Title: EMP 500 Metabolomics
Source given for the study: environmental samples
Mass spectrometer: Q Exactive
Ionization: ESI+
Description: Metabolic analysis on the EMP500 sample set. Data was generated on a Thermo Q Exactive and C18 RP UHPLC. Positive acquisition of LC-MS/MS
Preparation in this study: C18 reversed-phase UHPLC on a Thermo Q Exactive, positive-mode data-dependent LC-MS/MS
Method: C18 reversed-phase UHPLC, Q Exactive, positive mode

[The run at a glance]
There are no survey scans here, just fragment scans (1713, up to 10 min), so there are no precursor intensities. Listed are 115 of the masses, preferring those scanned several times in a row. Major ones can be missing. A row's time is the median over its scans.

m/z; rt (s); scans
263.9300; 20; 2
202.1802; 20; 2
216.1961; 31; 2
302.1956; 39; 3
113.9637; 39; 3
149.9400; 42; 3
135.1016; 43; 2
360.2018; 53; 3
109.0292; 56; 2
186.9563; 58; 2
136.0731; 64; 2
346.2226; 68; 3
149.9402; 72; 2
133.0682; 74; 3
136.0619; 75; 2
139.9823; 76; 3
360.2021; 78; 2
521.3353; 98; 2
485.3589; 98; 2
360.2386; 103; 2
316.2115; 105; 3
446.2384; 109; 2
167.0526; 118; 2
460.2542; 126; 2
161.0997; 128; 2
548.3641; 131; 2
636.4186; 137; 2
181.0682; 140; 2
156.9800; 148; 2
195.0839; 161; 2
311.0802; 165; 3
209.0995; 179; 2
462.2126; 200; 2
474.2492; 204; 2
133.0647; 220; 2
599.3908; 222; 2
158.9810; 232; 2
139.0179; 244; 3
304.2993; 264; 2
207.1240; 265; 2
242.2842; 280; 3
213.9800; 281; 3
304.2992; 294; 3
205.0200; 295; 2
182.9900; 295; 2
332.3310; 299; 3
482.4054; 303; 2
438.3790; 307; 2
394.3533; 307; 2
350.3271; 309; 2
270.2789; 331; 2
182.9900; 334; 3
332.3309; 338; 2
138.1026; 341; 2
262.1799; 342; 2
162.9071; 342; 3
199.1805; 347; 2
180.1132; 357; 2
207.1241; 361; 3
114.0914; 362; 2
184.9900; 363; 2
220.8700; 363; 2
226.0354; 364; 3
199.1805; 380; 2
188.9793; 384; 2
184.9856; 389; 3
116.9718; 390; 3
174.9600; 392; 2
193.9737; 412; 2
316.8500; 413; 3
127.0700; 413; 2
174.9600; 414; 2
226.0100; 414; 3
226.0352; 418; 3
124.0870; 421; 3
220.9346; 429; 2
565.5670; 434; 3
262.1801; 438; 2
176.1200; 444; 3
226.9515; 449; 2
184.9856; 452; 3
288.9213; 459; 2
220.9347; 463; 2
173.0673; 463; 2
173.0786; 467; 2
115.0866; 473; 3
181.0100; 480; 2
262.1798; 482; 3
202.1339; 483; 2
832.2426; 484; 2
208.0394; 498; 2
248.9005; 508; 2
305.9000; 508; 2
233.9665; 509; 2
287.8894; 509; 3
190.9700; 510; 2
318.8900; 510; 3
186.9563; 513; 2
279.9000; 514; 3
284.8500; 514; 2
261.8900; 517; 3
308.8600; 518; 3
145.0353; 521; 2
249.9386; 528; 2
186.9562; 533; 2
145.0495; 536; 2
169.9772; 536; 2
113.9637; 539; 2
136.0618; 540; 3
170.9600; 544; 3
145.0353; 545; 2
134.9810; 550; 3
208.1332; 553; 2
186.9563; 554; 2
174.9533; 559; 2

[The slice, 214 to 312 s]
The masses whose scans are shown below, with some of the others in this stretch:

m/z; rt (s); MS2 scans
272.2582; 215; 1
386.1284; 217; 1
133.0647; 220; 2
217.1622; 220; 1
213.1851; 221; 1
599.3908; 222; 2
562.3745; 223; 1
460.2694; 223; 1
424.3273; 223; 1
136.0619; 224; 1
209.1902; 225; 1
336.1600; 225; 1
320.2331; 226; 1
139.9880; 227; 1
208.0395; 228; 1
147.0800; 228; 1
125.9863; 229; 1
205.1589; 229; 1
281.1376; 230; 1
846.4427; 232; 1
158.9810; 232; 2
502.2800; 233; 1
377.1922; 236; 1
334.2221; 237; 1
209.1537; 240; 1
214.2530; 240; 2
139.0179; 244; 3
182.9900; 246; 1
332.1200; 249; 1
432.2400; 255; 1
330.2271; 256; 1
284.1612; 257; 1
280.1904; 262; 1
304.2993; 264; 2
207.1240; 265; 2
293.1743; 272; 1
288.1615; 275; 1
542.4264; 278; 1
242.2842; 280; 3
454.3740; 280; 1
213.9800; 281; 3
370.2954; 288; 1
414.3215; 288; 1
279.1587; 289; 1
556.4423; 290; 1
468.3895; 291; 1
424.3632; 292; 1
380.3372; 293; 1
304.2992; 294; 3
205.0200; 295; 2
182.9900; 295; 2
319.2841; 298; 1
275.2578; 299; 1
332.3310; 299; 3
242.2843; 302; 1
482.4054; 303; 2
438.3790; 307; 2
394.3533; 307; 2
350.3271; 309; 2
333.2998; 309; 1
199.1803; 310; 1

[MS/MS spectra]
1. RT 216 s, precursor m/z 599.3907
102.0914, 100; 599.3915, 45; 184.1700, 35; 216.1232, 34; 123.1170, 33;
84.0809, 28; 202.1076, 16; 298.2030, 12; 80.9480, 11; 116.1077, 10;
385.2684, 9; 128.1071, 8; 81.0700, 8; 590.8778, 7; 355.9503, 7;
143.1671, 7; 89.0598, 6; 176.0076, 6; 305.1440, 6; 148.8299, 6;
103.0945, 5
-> Low-mass fragments fit 128.1071 C7H14NO+, 123.1170 C9H15+, 116.1077 C6H14NO+, 102.0914 C5H12NO+, 89.0598 C4H9O2+, 84.0809 C5H10N+, 81.0700 C6H9+. Commonly read as 84.0809 (lysine or pipecolate immonium), though other structures fit. Formula candidates: C31H55N2O9+ 0.35.

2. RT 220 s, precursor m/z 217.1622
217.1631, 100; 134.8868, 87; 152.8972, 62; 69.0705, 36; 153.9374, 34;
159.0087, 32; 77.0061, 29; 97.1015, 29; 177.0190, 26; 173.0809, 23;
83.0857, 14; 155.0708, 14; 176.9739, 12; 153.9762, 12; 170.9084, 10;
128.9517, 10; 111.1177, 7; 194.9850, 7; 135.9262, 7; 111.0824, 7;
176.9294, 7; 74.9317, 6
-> The ion is C12H25OS+. A better scan would help confirm this.

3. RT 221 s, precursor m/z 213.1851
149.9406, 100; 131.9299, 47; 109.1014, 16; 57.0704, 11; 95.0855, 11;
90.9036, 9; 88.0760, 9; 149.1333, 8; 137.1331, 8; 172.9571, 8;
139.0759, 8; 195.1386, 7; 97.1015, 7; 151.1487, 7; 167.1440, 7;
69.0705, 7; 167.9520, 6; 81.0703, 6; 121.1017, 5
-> C13H25O2+; most likely C13H24O2 as [M+H]+. No structure assigned. Much of the strong signal is not assigned to this ion.

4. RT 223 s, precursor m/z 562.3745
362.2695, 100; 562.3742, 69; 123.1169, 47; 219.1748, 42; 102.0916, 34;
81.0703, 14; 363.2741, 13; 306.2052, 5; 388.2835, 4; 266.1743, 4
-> Best ion formula, uncertain: C32H52NO7+.
Possible structures for C32H51NO7 [M+H]+ (probability): CC(C)(C)c1cc(CCC(=O)OCCN2C(C)(C)CC(OC(=O)CCC(=O)O)CC2(C)C)cc(C(C)(C)C)c1O (in silico) (0.19); not listed (0.81)
Peak assignments: 81.0703 = C6H9+; 102.0916 = C5H12NO+; 123.1169 = C9H15+; 219.1748 = C15H23O+; 266.1743 = C15H24NO3+; 306.2052 = C18H28NO3+; 362.2695 = C22H36NO3+; 388.2835 = C24H38NO3+; 562.3742 = C32H52NO7+ precursor

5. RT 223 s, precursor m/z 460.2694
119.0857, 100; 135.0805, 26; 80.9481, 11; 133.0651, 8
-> Formula candidates: C26H38NO6+ 0.63. If C26H38NO6+: fragments: 135.0805 C9H11O+, 133.0651 C9H9O+, 119.0857 C9H11+. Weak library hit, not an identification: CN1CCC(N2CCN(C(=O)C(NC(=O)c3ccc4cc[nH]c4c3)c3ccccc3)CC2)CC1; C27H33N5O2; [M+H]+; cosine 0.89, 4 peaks.

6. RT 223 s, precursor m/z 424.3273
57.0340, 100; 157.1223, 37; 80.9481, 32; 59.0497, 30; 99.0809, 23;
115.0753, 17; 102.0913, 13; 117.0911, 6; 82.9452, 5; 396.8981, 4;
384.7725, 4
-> C21H46NO7+; most likely C21H42O7 as [M+NH4]+. No structure assigned. Class: Organooxygen compounds.
Possible structures for C21H42O7 [M+NH4]+ (probability): C=CCOCC(C)OCC(C)OCC(C)OCC(C)OCC(C)OCC(C)O (0.48); C=CCOC(C)COC(C)COC(C)COC(C)COC(C)COC(C)CO (in silico) (0.04); not listed (0.48)
Peak assignments: 57.0340 = C3H5O+; 59.0497 = C3H7O+; 99.0809 = C6H11O+; 115.0753 = C6H11O2+; 117.0911 = C6H13O2+; 157.1223 = C9H17O2+

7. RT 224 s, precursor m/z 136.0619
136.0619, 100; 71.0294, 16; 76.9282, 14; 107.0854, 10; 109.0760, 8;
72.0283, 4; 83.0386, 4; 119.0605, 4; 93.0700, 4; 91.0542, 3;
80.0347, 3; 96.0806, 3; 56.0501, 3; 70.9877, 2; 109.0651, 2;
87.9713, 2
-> Best ion formula, uncertain: C5H6N5+. A better scan would help confirm this.

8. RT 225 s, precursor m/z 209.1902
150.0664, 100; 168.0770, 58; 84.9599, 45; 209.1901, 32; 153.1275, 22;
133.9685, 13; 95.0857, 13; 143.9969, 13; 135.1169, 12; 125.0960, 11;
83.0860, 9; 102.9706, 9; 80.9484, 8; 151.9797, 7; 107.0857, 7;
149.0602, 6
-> The ion is C14H25O+. A better scan would help confirm this. Much of the strong signal is not assigned to this ion.

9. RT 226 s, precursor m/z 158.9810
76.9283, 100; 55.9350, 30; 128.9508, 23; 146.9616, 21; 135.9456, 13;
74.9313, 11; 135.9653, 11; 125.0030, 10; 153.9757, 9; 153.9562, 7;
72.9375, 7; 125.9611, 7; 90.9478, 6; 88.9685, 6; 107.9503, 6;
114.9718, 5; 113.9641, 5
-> Reads as inorganic or metal-containing ion.

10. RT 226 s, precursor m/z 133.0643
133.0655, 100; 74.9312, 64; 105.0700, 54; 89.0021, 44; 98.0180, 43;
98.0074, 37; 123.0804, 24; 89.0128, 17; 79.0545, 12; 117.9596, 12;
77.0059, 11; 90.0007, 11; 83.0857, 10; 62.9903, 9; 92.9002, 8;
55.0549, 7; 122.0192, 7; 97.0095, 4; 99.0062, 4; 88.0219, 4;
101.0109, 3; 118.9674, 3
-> Best ion formula, uncertain: C9H9O+. A better scan would help confirm this.

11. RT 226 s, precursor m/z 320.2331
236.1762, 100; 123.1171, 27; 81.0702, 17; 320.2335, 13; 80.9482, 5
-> Formula candidates: C18H30N3O2+ 0.72. The first would be C18H29N3O2 as [M+H]+. If C18H30N3O2+: peaks explained: 236.1762 C13H22N3O+, 123.1171 C9H15+, 81.0702 C6H9+.

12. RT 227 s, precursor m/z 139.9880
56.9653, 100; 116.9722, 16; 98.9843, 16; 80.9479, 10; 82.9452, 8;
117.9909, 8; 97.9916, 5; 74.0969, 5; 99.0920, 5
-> Reads as inorganic or metal-containing ion.

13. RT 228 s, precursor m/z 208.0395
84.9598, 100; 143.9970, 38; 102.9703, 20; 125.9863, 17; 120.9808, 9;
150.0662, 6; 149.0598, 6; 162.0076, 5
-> Likely calcium adduct ion: CaC7H10N3O2+.

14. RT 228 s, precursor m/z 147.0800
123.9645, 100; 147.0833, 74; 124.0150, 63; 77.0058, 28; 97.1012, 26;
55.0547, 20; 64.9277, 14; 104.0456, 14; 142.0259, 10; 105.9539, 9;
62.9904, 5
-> Low-mass fragments fit 97.1012 C7H13+, 55.0547 C4H7+.

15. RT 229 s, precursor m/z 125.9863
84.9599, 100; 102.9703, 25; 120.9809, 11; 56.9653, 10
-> Likely calcium adduct ion: CaC3H4NO2+.

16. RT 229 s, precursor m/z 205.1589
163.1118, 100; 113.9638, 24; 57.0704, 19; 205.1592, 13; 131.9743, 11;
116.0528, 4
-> The ion is C14H21O+.
Peak assignments: 57.0704 = C4H9+; 163.1118 = C11H15O+ (loss of C3H6); 205.1592 = C14H21O+ precursor

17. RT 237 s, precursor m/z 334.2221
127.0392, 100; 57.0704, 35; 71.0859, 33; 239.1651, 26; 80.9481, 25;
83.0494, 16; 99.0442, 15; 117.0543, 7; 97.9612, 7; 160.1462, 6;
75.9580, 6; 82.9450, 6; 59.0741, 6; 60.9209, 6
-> C16H32NO6+; most likely C16H28O6 as [M+NH4]+. No structure assigned.
Peak assignments: 57.0704 = C4H9+; 71.0859 = C5H11+; 83.0494 = C5H7O+; 99.0442 = C5H7O2+; 117.0543 = C5H9O3+; 127.0392 = C6H7O3+; 239.1651 = C14H23O3+

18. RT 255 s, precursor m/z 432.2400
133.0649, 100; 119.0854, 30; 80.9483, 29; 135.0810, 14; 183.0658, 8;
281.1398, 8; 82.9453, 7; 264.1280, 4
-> C24H34NO6+; most likely C24H30O6 as [M+NH4]+. No structure assigned.
Possible structures for C24H30O6 [M+NH4]+ (probability): Dimethyldibenzylidene sorbitol, Cc1ccc(C2OC3COC(c4ccc(C)c(C)c4)OC3C(C(O)CO)O2)cc1C (0.22); Cc1ccc(C2OCC(C(O)C(O)C3COC(c4ccc(C)c(C)c4)O3)O2)cc1C (0.07); CCc1ccc(C2OC3COC(c4ccc(CC)cc4)OC3C(C(O)CO)O2)cc1 (0.06); Cc1cc(C)cc(C2OC3COC(c4cc(C)cc(C)c4)OC3C(C(O)CO)O2)c1 (0.05); not listed (0.60)
Peak assignments: 119.0854 = C9H11+; 133.0649 = C9H9O+; 135.0810 = C9H11O+; 183.0658 = C9H11O4+; 281.1398 = C15H21O5+

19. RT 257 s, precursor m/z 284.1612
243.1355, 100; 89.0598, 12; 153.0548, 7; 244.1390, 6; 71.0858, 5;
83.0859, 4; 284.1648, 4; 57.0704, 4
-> Low-mass fragments fit 153.0548 C8H9O3+, 89.0598 C4H9O2+, 71.0858 C5H11+. Formula candidates: C11H27NO5P+ 0.15.

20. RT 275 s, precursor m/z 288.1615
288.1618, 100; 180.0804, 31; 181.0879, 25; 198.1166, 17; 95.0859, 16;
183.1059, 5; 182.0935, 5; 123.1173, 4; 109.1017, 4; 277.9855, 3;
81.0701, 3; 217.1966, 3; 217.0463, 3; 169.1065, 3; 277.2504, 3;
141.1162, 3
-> Low-mass fragments fit 123.1173 C9H15+, 109.1017 C8H13+, 95.0859 C7H11+, 81.0701 C6H9+.

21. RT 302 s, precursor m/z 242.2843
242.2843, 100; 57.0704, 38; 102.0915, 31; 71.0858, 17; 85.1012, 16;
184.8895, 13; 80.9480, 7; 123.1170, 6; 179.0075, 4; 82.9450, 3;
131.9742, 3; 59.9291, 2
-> The ion is C16H36N+. Class: Organonitrogen compounds.
Peak assignments: 57.0704 = C4H9+; 71.0858 = C5H11+; 85.1012 = C6H13+; 242.2843 = C16H36N+ precursor

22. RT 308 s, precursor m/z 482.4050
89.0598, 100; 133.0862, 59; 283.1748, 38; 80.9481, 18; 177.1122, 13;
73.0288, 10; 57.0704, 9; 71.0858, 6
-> C25H56NO7+; most likely C25H52O7 as [M+NH4]+. No structure assigned. Class: Organooxygen compounds.
Possible structures for C25H52O7 [M+NH4]+ (probability): CCCCCCCCCCCCCOCCOCCOCCOCCOCCOCCO (0.28); CCCCCCCCCCCC(C)OCCOCCOCCOCCOCCOCCO (in silico) (0.06); not listed (0.66)
Peak assignments: 57.0704 = C4H9+; 71.0858 = C5H11+; 73.0288 = C3H5O2+; 283.1748 = C12H27O7+

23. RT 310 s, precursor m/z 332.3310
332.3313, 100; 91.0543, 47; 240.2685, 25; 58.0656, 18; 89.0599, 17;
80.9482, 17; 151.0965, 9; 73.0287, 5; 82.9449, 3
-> Benzyl-dimethyl-tetradecylammonium, CCCCCCCCCCCCCC[N+](C)(C)Cc1ccccc1 or a close isomer (C23H42N, [M]+). Class: Benzene and substituted derivatives.
Peak assignments: 58.0656 = C3H8N+; 91.0543 = C7H7+; 240.2685 = C16H34N+ (loss of C7H8); 332.3313 = C23H42N+ precursor

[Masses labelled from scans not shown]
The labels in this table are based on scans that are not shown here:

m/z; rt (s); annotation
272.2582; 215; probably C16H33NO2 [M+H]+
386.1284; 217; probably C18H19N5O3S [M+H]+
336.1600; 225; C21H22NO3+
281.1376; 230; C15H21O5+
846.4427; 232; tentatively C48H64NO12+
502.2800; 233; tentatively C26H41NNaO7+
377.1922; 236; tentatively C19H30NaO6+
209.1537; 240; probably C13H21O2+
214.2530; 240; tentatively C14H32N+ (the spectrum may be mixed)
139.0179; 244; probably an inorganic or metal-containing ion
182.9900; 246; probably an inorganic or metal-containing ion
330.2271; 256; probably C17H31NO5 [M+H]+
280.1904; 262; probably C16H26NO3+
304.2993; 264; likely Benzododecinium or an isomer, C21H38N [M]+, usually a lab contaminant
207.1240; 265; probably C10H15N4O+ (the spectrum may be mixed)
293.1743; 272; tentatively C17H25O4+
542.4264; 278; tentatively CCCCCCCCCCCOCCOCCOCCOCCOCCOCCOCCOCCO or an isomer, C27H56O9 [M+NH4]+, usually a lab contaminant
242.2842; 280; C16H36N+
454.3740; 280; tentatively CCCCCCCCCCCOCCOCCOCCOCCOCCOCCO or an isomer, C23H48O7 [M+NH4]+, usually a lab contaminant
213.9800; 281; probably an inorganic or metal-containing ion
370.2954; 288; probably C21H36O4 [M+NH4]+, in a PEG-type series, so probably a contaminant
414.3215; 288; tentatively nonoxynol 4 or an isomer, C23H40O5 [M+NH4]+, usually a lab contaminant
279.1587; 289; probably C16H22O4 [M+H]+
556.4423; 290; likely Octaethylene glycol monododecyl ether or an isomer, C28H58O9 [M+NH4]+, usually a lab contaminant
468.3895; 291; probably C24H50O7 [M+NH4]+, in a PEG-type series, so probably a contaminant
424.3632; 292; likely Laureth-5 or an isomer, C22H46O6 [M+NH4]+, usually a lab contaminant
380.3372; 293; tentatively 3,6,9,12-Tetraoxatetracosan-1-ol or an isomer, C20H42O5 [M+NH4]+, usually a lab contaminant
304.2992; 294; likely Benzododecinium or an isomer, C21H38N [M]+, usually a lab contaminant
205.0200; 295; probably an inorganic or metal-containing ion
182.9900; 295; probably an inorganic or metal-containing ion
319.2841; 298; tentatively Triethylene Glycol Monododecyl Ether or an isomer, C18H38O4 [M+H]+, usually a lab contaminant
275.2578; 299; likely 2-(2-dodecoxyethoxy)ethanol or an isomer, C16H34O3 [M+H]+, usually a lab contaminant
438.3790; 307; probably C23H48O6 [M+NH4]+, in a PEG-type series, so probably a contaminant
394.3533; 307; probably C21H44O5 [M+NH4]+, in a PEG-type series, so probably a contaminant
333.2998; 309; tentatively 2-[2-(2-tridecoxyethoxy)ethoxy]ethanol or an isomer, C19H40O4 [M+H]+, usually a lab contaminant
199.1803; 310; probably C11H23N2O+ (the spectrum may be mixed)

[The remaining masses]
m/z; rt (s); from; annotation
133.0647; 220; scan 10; tentatively C9H9O+
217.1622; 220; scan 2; probably C12H25OS+
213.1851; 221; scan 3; probably C13H24O2 [M+H]+ (the spectrum may be mixed)
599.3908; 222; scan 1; not assigned
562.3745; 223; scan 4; tentatively C32H52NO7+
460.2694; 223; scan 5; not assigned
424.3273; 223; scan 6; probably C21H42O7 [M+NH4]+
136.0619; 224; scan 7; tentatively C5H6N5+
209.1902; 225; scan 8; probably C14H25O+ (the spectrum may be mixed)
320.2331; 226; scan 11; not assigned
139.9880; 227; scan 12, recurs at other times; probably an inorganic or metal-containing ion (perhaps background, or a peak's tail)
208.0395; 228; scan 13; probably a calcium adduct ion
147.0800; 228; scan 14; not assigned
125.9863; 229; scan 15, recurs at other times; probably a calcium adduct ion (perhaps background, or a peak's tail)
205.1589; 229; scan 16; C14H21O+
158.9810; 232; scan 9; probably an inorganic or metal-containing ion
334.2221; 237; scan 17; probably C16H28O6 [M+NH4]+
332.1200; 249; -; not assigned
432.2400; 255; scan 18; probably C24H30O6 [M+NH4]+
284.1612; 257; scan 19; not assigned
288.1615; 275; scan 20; not assigned
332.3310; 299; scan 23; Benzyl-dimethyl-tetradecylammonium or an isomer, C23H42N [M]+, usually a lab contaminant
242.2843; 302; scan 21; C16H36N+
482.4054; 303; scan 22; probably C25H52O7 [M+NH4]+, in a PEG-type series, so probably a contaminant
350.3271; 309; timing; probably [M+NH4]+ of the molecule that gives 333.2998 (tentatively 2-[2-(2-tridecoxyethoxy)ethoxy]ethanol or an isomer), usually a lab contaminant

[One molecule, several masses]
- At 309 s, 2 masses probably come from one molecule, tentatively 2-[2-(2-tridecoxyethoxy)ethoxy]ethanol or an isomer (C19H40O4), usually a lab contaminant: 333.2998 [M+H]+ and 350.3271 [M+NH4]+.